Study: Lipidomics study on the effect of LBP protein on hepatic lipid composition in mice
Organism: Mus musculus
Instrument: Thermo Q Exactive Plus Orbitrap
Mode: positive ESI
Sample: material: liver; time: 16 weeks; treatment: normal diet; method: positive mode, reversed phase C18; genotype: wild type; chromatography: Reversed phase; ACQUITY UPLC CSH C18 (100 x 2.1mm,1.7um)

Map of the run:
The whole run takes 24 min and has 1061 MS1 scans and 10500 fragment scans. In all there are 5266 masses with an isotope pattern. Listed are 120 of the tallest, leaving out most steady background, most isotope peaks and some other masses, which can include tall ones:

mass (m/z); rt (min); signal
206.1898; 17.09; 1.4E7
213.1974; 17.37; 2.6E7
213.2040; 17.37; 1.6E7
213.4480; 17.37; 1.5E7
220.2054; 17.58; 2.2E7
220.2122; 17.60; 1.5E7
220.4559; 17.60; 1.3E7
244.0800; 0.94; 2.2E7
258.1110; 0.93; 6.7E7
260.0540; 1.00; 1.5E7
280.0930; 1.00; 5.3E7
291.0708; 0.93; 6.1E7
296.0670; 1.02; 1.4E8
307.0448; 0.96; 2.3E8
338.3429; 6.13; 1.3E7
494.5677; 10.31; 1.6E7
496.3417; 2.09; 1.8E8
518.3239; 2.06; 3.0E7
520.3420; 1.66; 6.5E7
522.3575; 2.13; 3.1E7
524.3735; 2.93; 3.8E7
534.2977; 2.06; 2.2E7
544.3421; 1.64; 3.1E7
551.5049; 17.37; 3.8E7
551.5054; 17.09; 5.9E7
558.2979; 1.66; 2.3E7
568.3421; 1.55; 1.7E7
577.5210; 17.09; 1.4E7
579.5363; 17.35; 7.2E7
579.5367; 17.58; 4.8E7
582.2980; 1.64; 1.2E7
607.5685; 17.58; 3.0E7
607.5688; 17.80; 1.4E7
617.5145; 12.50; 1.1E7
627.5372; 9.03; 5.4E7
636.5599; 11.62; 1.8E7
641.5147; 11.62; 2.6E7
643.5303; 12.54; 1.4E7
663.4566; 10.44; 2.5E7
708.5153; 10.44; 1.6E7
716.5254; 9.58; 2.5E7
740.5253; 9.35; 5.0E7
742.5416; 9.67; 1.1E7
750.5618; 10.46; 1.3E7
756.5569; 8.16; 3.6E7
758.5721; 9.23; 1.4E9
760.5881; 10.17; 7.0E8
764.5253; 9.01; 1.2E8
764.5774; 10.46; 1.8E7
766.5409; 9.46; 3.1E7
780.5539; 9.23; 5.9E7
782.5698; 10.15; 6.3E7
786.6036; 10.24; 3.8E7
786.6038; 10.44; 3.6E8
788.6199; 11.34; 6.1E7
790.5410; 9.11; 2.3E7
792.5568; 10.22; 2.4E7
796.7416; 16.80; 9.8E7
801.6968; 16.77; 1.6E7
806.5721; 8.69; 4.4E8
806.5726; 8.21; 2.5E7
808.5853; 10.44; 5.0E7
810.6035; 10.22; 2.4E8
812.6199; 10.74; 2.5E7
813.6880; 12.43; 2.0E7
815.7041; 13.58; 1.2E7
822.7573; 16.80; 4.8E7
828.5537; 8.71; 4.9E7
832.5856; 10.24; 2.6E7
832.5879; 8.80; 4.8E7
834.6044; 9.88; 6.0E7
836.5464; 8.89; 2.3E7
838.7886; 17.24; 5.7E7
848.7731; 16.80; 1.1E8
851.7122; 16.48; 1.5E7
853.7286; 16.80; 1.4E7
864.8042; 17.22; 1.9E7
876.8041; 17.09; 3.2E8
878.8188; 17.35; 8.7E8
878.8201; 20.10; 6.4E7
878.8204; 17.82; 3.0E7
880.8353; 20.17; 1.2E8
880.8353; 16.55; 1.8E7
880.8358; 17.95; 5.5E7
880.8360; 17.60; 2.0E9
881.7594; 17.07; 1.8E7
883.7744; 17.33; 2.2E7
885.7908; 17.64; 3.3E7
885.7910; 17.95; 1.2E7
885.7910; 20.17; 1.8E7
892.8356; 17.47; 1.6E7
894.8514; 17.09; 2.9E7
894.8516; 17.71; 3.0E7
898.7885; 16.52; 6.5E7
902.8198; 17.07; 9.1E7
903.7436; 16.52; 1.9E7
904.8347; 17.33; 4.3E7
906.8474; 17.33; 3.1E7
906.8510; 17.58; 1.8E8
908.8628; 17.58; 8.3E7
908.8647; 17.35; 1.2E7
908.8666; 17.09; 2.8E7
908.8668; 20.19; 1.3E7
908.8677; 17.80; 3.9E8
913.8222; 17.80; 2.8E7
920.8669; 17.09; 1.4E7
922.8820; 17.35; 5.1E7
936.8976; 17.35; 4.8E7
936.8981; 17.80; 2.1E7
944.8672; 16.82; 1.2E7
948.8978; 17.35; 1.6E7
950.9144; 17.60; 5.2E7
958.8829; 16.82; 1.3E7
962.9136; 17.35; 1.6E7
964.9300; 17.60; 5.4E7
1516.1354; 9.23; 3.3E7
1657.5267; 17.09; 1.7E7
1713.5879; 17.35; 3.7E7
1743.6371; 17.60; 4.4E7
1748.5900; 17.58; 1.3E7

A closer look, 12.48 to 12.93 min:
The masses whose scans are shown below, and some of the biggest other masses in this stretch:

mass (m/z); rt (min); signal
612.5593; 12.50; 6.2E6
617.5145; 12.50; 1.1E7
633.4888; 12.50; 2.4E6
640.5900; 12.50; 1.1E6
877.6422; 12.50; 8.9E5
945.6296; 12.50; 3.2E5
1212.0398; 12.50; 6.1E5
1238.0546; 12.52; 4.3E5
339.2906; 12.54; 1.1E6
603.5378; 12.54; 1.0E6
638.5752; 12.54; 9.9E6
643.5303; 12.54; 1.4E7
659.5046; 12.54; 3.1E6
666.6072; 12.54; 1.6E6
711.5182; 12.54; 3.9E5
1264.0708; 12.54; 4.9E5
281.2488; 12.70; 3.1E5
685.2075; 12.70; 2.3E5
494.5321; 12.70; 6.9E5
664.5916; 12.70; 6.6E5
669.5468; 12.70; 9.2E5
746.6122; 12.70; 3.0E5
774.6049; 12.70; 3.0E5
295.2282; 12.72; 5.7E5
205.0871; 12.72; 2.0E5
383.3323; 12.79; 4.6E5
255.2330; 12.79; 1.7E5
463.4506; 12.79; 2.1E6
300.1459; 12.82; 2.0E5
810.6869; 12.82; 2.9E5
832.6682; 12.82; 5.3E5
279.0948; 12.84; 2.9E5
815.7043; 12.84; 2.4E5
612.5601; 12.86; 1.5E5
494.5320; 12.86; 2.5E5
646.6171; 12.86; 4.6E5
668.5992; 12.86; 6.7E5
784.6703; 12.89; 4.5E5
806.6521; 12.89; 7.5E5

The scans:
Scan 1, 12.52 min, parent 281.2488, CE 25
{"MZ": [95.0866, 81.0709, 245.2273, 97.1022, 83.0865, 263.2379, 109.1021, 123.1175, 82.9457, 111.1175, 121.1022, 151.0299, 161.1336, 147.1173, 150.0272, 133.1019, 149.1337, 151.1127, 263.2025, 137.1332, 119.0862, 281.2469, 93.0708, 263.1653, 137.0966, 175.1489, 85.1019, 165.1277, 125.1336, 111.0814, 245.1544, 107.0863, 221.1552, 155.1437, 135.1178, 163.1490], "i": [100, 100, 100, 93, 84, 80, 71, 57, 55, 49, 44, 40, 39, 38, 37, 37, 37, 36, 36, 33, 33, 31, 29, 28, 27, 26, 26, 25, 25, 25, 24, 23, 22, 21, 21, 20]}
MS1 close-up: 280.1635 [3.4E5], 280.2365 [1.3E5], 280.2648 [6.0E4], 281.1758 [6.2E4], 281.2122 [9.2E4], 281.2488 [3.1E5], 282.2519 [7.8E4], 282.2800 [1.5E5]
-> Composition C18H33O2+; not identified further. Class: Fatty Acyls.
Peak assignments: 281.2469: C18H33O2+ precursor; 163.1490: C12H19+ (loss of C6H14O2); 155.1437: C10H19O+ (loss of C8H14O); 151.1127: C10H15O+ (loss of C8H18O); 149.1337: C11H17+ (loss of C7H16O2); 147.1173: C11H15+; 137.1332: C10H17+ (loss of C8H16O2); 137.0966: C9H13O+ (loss of C9H20O); 135.1178: C10H15+ (loss of C8H18O2); 133.1019: C10H13+; 125.1336: C9H17+ (loss of C9H16O2); 123.1175: C9H15+ (loss of C9H18O2); 121.1022: C9H13+ (loss of C9H20O2); 119.0862: C9H11+; 111.1175: C8H15+ (loss of C10H18O2); 111.0814: C7H11O+ (loss of C11H22O); 109.1021: C8H13+ (loss of C10H20O2); 107.0863: C8H11+ (loss of C10H22O2); 97.1022: C7H13+ (loss of C11H20O2); 95.0866: C7H11+ (loss of C11H22O2); 93.0708: C7H9+ (loss of C11H24O2); 85.1019: C6H13+ (loss of C12H20O2); 83.0865: C6H11+ (loss of C12H22O2); 81.0709: C6H9+

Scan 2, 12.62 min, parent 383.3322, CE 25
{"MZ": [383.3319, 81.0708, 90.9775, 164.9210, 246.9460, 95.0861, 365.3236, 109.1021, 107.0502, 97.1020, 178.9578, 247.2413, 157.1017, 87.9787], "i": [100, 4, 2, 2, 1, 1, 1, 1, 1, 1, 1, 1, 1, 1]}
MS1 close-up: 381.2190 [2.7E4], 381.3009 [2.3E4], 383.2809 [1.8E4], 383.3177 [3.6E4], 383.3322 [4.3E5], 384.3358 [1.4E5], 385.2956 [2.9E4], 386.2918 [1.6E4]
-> Composition C27H43O+; not identified further. Class: Steroids and steroid derivatives.
Peak assignments: 383.3319: C27H43O+ precursor; 365.3236: C27H41+ (loss of H2O); 157.1017: C12H13+; 109.1021: C8H13+; 107.0502: C7H7O+; 97.1020: C7H13+; 95.0861: C7H11+; 81.0708: C6H9+
Structure candidates, most likely first: 21% 3,5-cholestadien-7-one, CC(C)CCCC(C)C1CCC2C3C(=O)C=C4C=CCCC4(C)C3CCC12C as [M+H]+; 12% CC(C)CCCC(C)C1CCC2C3=CC=C4CC(=O)CCC4(C)C3CCC21C as [M+H]+; 6% 7-Oxocholesterol, CC(C)CCCC(C)C1CCC2C3C(=O)C=C4CC(O)CCC4(C)C3CCC12C as [M+H-H2O]+; 5% CC(C)CCCC(C)C1CCC2C3C(C=O)=C4C=CCCC4(C)C3CCC12C as [M+H]+; 3% CC(C)CCCC(C)C1CCC2C3CC(=O)C4=CC=CCC4(C)C3CCC12C as [M+H]+; 53% something else

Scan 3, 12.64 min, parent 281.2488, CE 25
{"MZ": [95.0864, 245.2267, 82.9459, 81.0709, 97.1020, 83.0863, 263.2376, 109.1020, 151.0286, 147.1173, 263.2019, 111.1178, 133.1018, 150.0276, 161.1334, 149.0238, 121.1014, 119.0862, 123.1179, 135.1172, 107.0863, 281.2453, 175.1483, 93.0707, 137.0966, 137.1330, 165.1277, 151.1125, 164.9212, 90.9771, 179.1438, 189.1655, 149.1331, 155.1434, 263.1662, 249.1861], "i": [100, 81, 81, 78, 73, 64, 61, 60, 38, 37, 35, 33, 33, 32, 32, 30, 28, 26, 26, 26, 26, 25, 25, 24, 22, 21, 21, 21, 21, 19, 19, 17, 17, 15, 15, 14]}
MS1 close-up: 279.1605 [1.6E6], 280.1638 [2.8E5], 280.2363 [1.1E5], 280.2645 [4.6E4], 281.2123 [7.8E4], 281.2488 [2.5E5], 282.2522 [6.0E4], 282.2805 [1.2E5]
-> Composition C18H33O2+; not identified further.
Peak assignments: 179.1438: C12H19O+ (loss of C6H14O); 155.1434: C10H19O+ (loss of C8H14O); 151.1125: C10H15O+ (loss of C8H18O); 149.1331: C11H17+ (loss of C7H16O2); 147.1173: C11H15+; 137.1330: C10H17+ (loss of C8H16O2); 137.0966: C9H13O+ (loss of C9H20O); 135.1172: C10H15+ (loss of C8H18O2); 133.1018: C10H13+; 123.1179: C9H15+ (loss of C9H18O2); 121.1014: C9H13+ (loss of C9H20O2); 119.0862: C9H11+; 111.1178: C8H15+ (loss of C10H18O2); 109.1020: C8H13+ (loss of C10H20O2); 107.0863: C8H11+ (loss of C10H22O2); 97.1020: C7H13+ (loss of C11H20O2); 95.0864: C7H11+ (loss of C11H22O2); 93.0707: C7H9+ (loss of C11H24O2); 83.0863: C6H11+ (loss of C12H22O2); 81.0709: C6H9+

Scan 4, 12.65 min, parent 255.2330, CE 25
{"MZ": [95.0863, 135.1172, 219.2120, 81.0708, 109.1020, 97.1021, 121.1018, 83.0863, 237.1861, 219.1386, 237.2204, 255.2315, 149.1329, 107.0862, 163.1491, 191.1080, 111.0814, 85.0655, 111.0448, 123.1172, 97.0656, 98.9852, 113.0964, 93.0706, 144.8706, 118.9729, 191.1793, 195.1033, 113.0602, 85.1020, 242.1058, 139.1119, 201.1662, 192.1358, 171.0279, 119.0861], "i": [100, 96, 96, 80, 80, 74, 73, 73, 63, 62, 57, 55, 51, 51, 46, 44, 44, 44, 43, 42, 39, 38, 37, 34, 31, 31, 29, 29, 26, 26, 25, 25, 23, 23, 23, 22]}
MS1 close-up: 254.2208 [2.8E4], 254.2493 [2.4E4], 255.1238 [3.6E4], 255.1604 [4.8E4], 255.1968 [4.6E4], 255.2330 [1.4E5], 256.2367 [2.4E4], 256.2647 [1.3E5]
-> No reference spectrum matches. No confident formula. Precursor loses 2 H2O to 219.2120. Small ions: 123.1172 C9H15+, 111.0814 C7H11O+, 109.1020 C8H13+, 97.1021 C7H13+, 97.0656 C6H9O+, 95.0863 C7H11+, 85.1020 C6H13+, 85.0655 C5H9O+, 83.0863 C6H11+, 81.0708 C6H9+.

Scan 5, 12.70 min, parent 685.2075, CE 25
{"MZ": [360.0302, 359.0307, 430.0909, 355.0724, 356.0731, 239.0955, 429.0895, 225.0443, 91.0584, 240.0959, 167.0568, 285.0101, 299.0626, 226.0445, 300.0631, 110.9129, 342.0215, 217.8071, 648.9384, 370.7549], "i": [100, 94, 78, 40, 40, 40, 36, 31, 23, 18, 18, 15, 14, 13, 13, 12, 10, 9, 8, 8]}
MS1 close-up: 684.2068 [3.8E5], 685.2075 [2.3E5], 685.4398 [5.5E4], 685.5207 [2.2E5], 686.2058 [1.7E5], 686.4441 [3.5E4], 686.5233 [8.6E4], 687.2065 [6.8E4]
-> Likely siloxane background ion. The spectrum may be mixed.

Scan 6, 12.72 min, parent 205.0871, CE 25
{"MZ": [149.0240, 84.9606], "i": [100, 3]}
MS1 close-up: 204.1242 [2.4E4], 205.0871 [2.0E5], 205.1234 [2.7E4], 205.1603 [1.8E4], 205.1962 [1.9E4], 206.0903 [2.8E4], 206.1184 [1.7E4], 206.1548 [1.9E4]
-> Composition C12H13O3+; not identified further.
Peak assignments: 149.0240: C8H5O3+ (loss of C4H8)

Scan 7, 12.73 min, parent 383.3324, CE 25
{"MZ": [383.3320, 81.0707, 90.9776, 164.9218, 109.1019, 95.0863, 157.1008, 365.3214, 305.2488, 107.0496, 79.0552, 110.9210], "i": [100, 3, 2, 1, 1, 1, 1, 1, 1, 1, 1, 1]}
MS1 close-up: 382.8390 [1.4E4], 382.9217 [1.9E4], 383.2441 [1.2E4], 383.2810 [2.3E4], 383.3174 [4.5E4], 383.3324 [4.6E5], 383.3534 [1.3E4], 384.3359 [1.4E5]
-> Composition C27H43O+; not identified further. Class: Steroids and steroid derivatives.
Peak assignments: 383.3320: C27H43O+ precursor; 109.1019: C8H13+; 107.0496: C7H7O+; 95.0863: C7H11+; 81.0707: C6H9+; 79.0552: C6H7+
Structure candidates, most likely first: 21% 3,5-cholestadien-7-one, CC(C)CCCC(C)C1CCC2C3C(=O)C=C4C=CCCC4(C)C3CCC12C as [M+H]+; 12% CC(C)CCCC(C)C1CCC2C3=CC=C4CC(=O)CCC4(C)C3CCC21C as [M+H]+; 6% 7-Oxocholesterol, CC(C)CCCC(C)C1CCC2C3C(=O)C=C4CC(O)CCC4(C)C3CCC12C as [M+H-H2O]+; 5% CC(C)CCCC(C)C1CCC2C3C(C=O)=C4C=CCCC4(C)C3CCC12C as [M+H]+; 3% CC(C)CCCC(C)C1CCC2C3CC(=O)C4=CC=CCC4(C)C3CCC12C as [M+H]+; 53% something else

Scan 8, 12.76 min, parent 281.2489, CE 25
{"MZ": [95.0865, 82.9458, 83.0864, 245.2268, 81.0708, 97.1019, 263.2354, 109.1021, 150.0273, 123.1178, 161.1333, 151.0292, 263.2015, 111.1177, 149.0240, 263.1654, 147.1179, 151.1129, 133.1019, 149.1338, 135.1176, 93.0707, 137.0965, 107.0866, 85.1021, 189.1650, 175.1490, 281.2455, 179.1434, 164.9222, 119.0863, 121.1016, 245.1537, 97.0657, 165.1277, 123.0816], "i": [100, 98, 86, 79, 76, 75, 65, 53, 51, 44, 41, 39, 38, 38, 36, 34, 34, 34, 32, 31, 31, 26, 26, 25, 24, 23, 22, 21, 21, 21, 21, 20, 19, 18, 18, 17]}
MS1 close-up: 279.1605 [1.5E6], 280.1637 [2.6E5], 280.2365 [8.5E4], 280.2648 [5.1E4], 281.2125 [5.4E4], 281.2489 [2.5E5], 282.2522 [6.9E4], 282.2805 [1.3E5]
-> Composition C18H33O2+; not identified further.
Peak assignments: 151.1129: C10H15O+ (loss of C8H18O); 149.1338: C11H17+ (loss of C7H16O2); 147.1179: C11H15+; 137.0965: C9H13O+ (loss of C9H20O); 135.1176: C10H15+ (loss of C8H18O2); 133.1019: C10H13+; 123.1178: C9H15+ (loss of C9H18O2); 123.0816: C8H11O+ (loss of C10H22O); 121.1016: C9H13+ (loss of C9H20O2); 119.0863: C9H11+; 111.1177: C8H15+ (loss of C10H18O2); 109.1021: C8H13+ (loss of C10H20O2); 107.0866: C8H11+ (loss of C10H22O2); 97.1019: C7H13+ (loss of C11H20O2); 97.0657: C6H9O+ (loss of C12H24O); 95.0865: C7H11+ (loss of C11H22O2); 93.0707: C7H9+ (loss of C11H24O2); 85.1021: C6H13+ (loss of C12H20O2); 83.0864: C6H11+ (loss of C12H22O2); 81.0708: C6H9+

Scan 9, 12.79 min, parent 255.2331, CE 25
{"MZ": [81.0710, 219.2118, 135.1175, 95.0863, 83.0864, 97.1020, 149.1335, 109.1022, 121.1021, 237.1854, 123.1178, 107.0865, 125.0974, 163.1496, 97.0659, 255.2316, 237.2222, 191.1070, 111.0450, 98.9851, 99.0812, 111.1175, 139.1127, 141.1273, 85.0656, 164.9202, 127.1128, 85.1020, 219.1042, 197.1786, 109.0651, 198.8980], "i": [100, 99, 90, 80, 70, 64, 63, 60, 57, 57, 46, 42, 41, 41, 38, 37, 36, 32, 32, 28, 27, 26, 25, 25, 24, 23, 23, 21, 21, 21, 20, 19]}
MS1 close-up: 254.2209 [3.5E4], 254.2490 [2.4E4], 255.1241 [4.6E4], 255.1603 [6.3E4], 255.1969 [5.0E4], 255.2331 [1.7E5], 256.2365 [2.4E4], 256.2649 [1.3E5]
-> Composition C16H31O2+; not identified further.
Peak assignments: 255.2316: C16H31O2+ precursor; 219.2118: C16H27+ (loss of 2 H2O); 139.1127: C9H15O+ (loss of C7H16O); 135.1175: C10H15+; 127.1128: C8H15O+ (loss of C8H16O); 125.0974: C8H13O+ (loss of C8H18O); 123.1178: C9H15+ (loss of C7H16O2); 121.1021: C9H13+; 111.1175: C8H15+ (loss of C8H16O2); 109.1022: C8H13+ (loss of C8H18O2); 109.0651: C7H9O+; 107.0865: C8H11+; 99.0812: C6H11O+ (loss of C10H20O); 97.1020: C7H13+ (loss of C9H18O2); 97.0659: C6H9O+ (loss of C10H22O); 95.0863: C7H11+ (loss of C9H20O2); 85.1020: C6H13+ (loss of C10H18O2); 85.0656: C5H9O+ (loss of C11H22O); 83.0864: C6H11+ (loss of C10H20O2); 81.0710: C6H9+ (loss of C10H22O2)

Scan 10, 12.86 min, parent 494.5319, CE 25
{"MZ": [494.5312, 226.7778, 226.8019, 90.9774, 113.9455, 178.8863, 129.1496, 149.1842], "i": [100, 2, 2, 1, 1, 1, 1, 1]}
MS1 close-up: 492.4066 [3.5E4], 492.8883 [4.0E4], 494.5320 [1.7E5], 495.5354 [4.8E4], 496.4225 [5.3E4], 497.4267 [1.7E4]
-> Likely inorganic or metal-containing ion.

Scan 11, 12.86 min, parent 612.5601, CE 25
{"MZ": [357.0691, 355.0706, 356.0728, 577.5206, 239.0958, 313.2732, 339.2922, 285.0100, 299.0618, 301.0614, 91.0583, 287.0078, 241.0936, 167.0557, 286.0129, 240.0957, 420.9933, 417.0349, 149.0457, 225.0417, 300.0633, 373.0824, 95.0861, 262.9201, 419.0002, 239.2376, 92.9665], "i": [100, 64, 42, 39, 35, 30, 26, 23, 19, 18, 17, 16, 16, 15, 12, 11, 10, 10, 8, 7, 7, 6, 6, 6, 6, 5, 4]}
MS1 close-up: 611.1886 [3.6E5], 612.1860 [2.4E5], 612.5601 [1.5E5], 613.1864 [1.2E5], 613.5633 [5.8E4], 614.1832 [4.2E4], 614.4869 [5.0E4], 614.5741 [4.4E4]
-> Composition C37H74NO5+; not identified further. Some main peaks are unassigned, so the spectrum may be mixed. The spectrum may be mixed.

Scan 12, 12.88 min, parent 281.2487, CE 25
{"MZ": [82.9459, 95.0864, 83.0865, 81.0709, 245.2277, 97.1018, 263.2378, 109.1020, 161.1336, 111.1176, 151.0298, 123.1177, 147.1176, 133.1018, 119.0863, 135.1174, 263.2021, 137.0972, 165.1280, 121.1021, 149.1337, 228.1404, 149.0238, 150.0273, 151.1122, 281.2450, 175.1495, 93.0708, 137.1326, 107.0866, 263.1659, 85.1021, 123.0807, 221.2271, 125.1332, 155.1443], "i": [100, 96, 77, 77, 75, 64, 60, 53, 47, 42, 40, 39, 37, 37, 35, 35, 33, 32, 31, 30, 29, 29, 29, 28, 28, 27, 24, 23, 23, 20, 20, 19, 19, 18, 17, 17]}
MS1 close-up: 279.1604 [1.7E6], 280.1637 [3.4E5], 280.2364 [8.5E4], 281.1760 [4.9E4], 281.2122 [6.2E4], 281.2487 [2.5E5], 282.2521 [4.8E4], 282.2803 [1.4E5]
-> Composition C18H33O2+; not identified further.
Peak assignments: 245.2277: C18H29+ (loss of 2 H2O); 165.1280: C11H17O+ (loss of C7H16O); 155.1443: C10H19O+ (loss of C8H14O); 151.1122: C10H15O+ (loss of C8H18O); 149.1337: C11H17+ (loss of C7H16O2); 147.1176: C11H15+; 137.1326: C10H17+ (loss of C8H16O2); 137.0972: C9H13O+ (loss of C9H20O); 135.1174: C10H15+ (loss of C8H18O2); 133.1018: C10H13+; 125.1332: C9H17+ (loss of C9H16O2); 123.1177: C9H15+ (loss of C9H18O2); 123.0807: C8H11O+ (loss of C10H22O); 121.1021: C9H13+ (loss of C9H20O2); 119.0863: C9H11+; 111.1176: C8H15+ (loss of C10H18O2); 109.1020: C8H13+ (loss of C10H20O2); 107.0866: C8H11+ (loss of C10H22O2); 97.1018: C7H13+ (loss of C11H20O2); 95.0864: C7H11+ (loss of C11H22O2); 93.0708: C7H9+ (loss of C11H24O2); 85.1021: C6H13+ (loss of C12H20O2); 83.0865: C6H11+ (loss of C12H22O2); 81.0709: C6H9+

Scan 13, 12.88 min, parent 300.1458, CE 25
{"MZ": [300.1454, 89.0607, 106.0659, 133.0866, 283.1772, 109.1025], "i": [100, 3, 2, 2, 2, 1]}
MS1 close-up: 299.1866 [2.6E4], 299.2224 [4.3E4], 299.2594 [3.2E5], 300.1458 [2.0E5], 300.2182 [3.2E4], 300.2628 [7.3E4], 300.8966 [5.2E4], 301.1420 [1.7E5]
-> Ion formula probably C14H22NO6+. The call may need more than this one scan.
Peak assignments: 300.1454: C14H22NO6+ precursor; 133.0866: C6H13O3+ (loss of C8H9NO3); 109.1025: C8H13+ (loss of C6H9NO6); 106.0659: C7H8N+ (loss of C7H14O6); 89.0607: C4H9O2+

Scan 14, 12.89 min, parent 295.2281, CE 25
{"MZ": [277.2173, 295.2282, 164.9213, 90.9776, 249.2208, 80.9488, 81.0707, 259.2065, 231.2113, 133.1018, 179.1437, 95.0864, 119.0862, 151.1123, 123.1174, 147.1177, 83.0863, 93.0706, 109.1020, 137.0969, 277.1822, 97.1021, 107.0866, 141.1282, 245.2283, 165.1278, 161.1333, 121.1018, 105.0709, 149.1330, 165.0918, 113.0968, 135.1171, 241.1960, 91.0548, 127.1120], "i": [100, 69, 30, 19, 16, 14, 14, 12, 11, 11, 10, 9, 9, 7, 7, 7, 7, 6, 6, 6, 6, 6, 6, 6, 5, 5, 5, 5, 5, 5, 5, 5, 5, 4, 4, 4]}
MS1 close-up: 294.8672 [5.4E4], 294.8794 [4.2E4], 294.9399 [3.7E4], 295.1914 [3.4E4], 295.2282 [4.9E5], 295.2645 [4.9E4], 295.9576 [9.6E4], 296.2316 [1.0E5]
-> Composition C18H31O3+; not identified further.

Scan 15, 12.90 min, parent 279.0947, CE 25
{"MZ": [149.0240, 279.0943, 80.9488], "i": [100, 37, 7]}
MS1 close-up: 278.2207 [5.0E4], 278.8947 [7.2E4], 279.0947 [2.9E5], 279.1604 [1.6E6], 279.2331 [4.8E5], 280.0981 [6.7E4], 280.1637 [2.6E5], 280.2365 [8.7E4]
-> Composition C18H16OP+; not identified further. Some main peaks are unassigned, so the spectrum may be mixed. The spectrum may be mixed.

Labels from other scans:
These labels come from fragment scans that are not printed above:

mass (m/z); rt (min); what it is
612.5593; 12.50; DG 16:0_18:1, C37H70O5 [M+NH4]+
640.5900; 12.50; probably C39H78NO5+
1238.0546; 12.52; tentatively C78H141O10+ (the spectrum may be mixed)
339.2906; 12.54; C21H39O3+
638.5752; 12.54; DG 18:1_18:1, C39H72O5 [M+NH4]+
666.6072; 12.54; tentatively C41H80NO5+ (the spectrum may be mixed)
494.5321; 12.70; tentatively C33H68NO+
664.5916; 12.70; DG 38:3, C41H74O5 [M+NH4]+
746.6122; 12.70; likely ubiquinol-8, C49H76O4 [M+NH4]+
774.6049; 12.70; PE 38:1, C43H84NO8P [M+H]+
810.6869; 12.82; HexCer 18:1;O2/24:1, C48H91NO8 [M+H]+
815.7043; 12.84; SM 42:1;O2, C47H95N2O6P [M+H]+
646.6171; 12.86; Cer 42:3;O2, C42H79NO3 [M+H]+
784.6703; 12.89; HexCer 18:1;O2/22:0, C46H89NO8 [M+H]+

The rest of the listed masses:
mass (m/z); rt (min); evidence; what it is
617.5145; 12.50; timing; probably [M+Na]+ of the molecule that gives 612.5593 (DG 16:0_18:1)
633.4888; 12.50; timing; probably [M+K]+ of the molecule that gives 612.5593 (DG 16:0_18:1)
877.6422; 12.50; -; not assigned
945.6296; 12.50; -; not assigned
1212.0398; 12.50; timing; probably [2M+Na]+ of the molecule that gives 612.5593 (DG 16:0_18:1)
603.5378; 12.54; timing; probably [M+H-H2O]+ of the molecule that gives 638.5752 (DG 18:1_18:1)
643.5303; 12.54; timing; probably [M+Na]+ of the molecule that gives 638.5752 (DG 18:1_18:1)
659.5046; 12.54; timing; probably [M+K]+ of the molecule that gives 638.5752 (DG 18:1_18:1)
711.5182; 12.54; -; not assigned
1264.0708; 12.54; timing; probably [2M+Na]+ of the molecule that gives 638.5752 (DG 18:1_18:1)
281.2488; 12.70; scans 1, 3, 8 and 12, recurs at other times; C18H33O2+ (perhaps background, or a peak's tail)
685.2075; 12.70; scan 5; probably a siloxane background ion
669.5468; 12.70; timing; probably [M+Na]+ of the molecule that gives 664.5916 (DG 38:3)
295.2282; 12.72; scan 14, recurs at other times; probably C18H31O3+ (perhaps background, or a peak's tail)
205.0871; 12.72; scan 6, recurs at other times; C12H13O3+ (perhaps background, or a peak's tail)
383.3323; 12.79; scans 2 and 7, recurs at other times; C27H43O+ (perhaps background, or a peak's tail)
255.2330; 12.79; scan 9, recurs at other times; C16H31O2+ (perhaps background, or a peak's tail)
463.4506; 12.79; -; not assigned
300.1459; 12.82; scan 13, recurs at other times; tentatively C14H22NO6+ (perhaps background, or a peak's tail)
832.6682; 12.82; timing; probably [M+Na]+ of the molecule that gives 810.6869 (HexCer 18:1;O2/24:1)
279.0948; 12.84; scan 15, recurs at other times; probably C18H16OP+ (the spectrum may be mixed) (perhaps background, or a peak's tail)
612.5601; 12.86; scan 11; probably C37H74NO5+ (the spectrum may be mixed)
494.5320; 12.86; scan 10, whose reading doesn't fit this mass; not assigned
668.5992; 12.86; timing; probably [M+Na]+ of the molecule that gives 646.6171 (Cer 42:3;O2)
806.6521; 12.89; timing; probably [M+Na]+ of the molecule that gives 784.6703 (HexCer 18:1;O2/22:0)

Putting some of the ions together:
- At 12.50 min, 4 masses probably come from one molecule, DG 16:0_18:1 (C37H70O5): 612.5593 [M+NH4]+, 617.5145 [M+Na]+, 633.4888 [M+K]+ and 1212.0398 [2M+Na]+.
- At 12.54 min, 5 masses probably come from one molecule, DG 18:1_18:1 (C39H72O5): 638.5752 [M+NH4]+, 643.5303 [M+Na]+, 659.5046 [M+K]+, 603.5378 [M+H-H2O]+ and 1264.0708 [2M+Na]+.
- At 12.70 min, 2 masses probably come from one molecule, DG 38:3 (C41H74O5): 664.5916 [M+NH4]+ and 669.5468 [M+Na]+.
- At 12.82 min, 2 masses probably come from one molecule, HexCer 18:1;O2/24:1 (C48H91NO8): 810.6869 [M+H]+ and 832.6682 [M+Na]+.
- At 12.86 min, 2 masses probably come from one molecule, Cer 42:3;O2 (C42H79NO3): 646.6171 [M+H]+ and 668.5992 [M+Na]+.
- At 12.89 min, 2 masses probably come from one molecule, HexCer 18:1;O2/22:0 (C46H89NO8): 784.6703 [M+H]+ and 806.6521 [M+Na]+.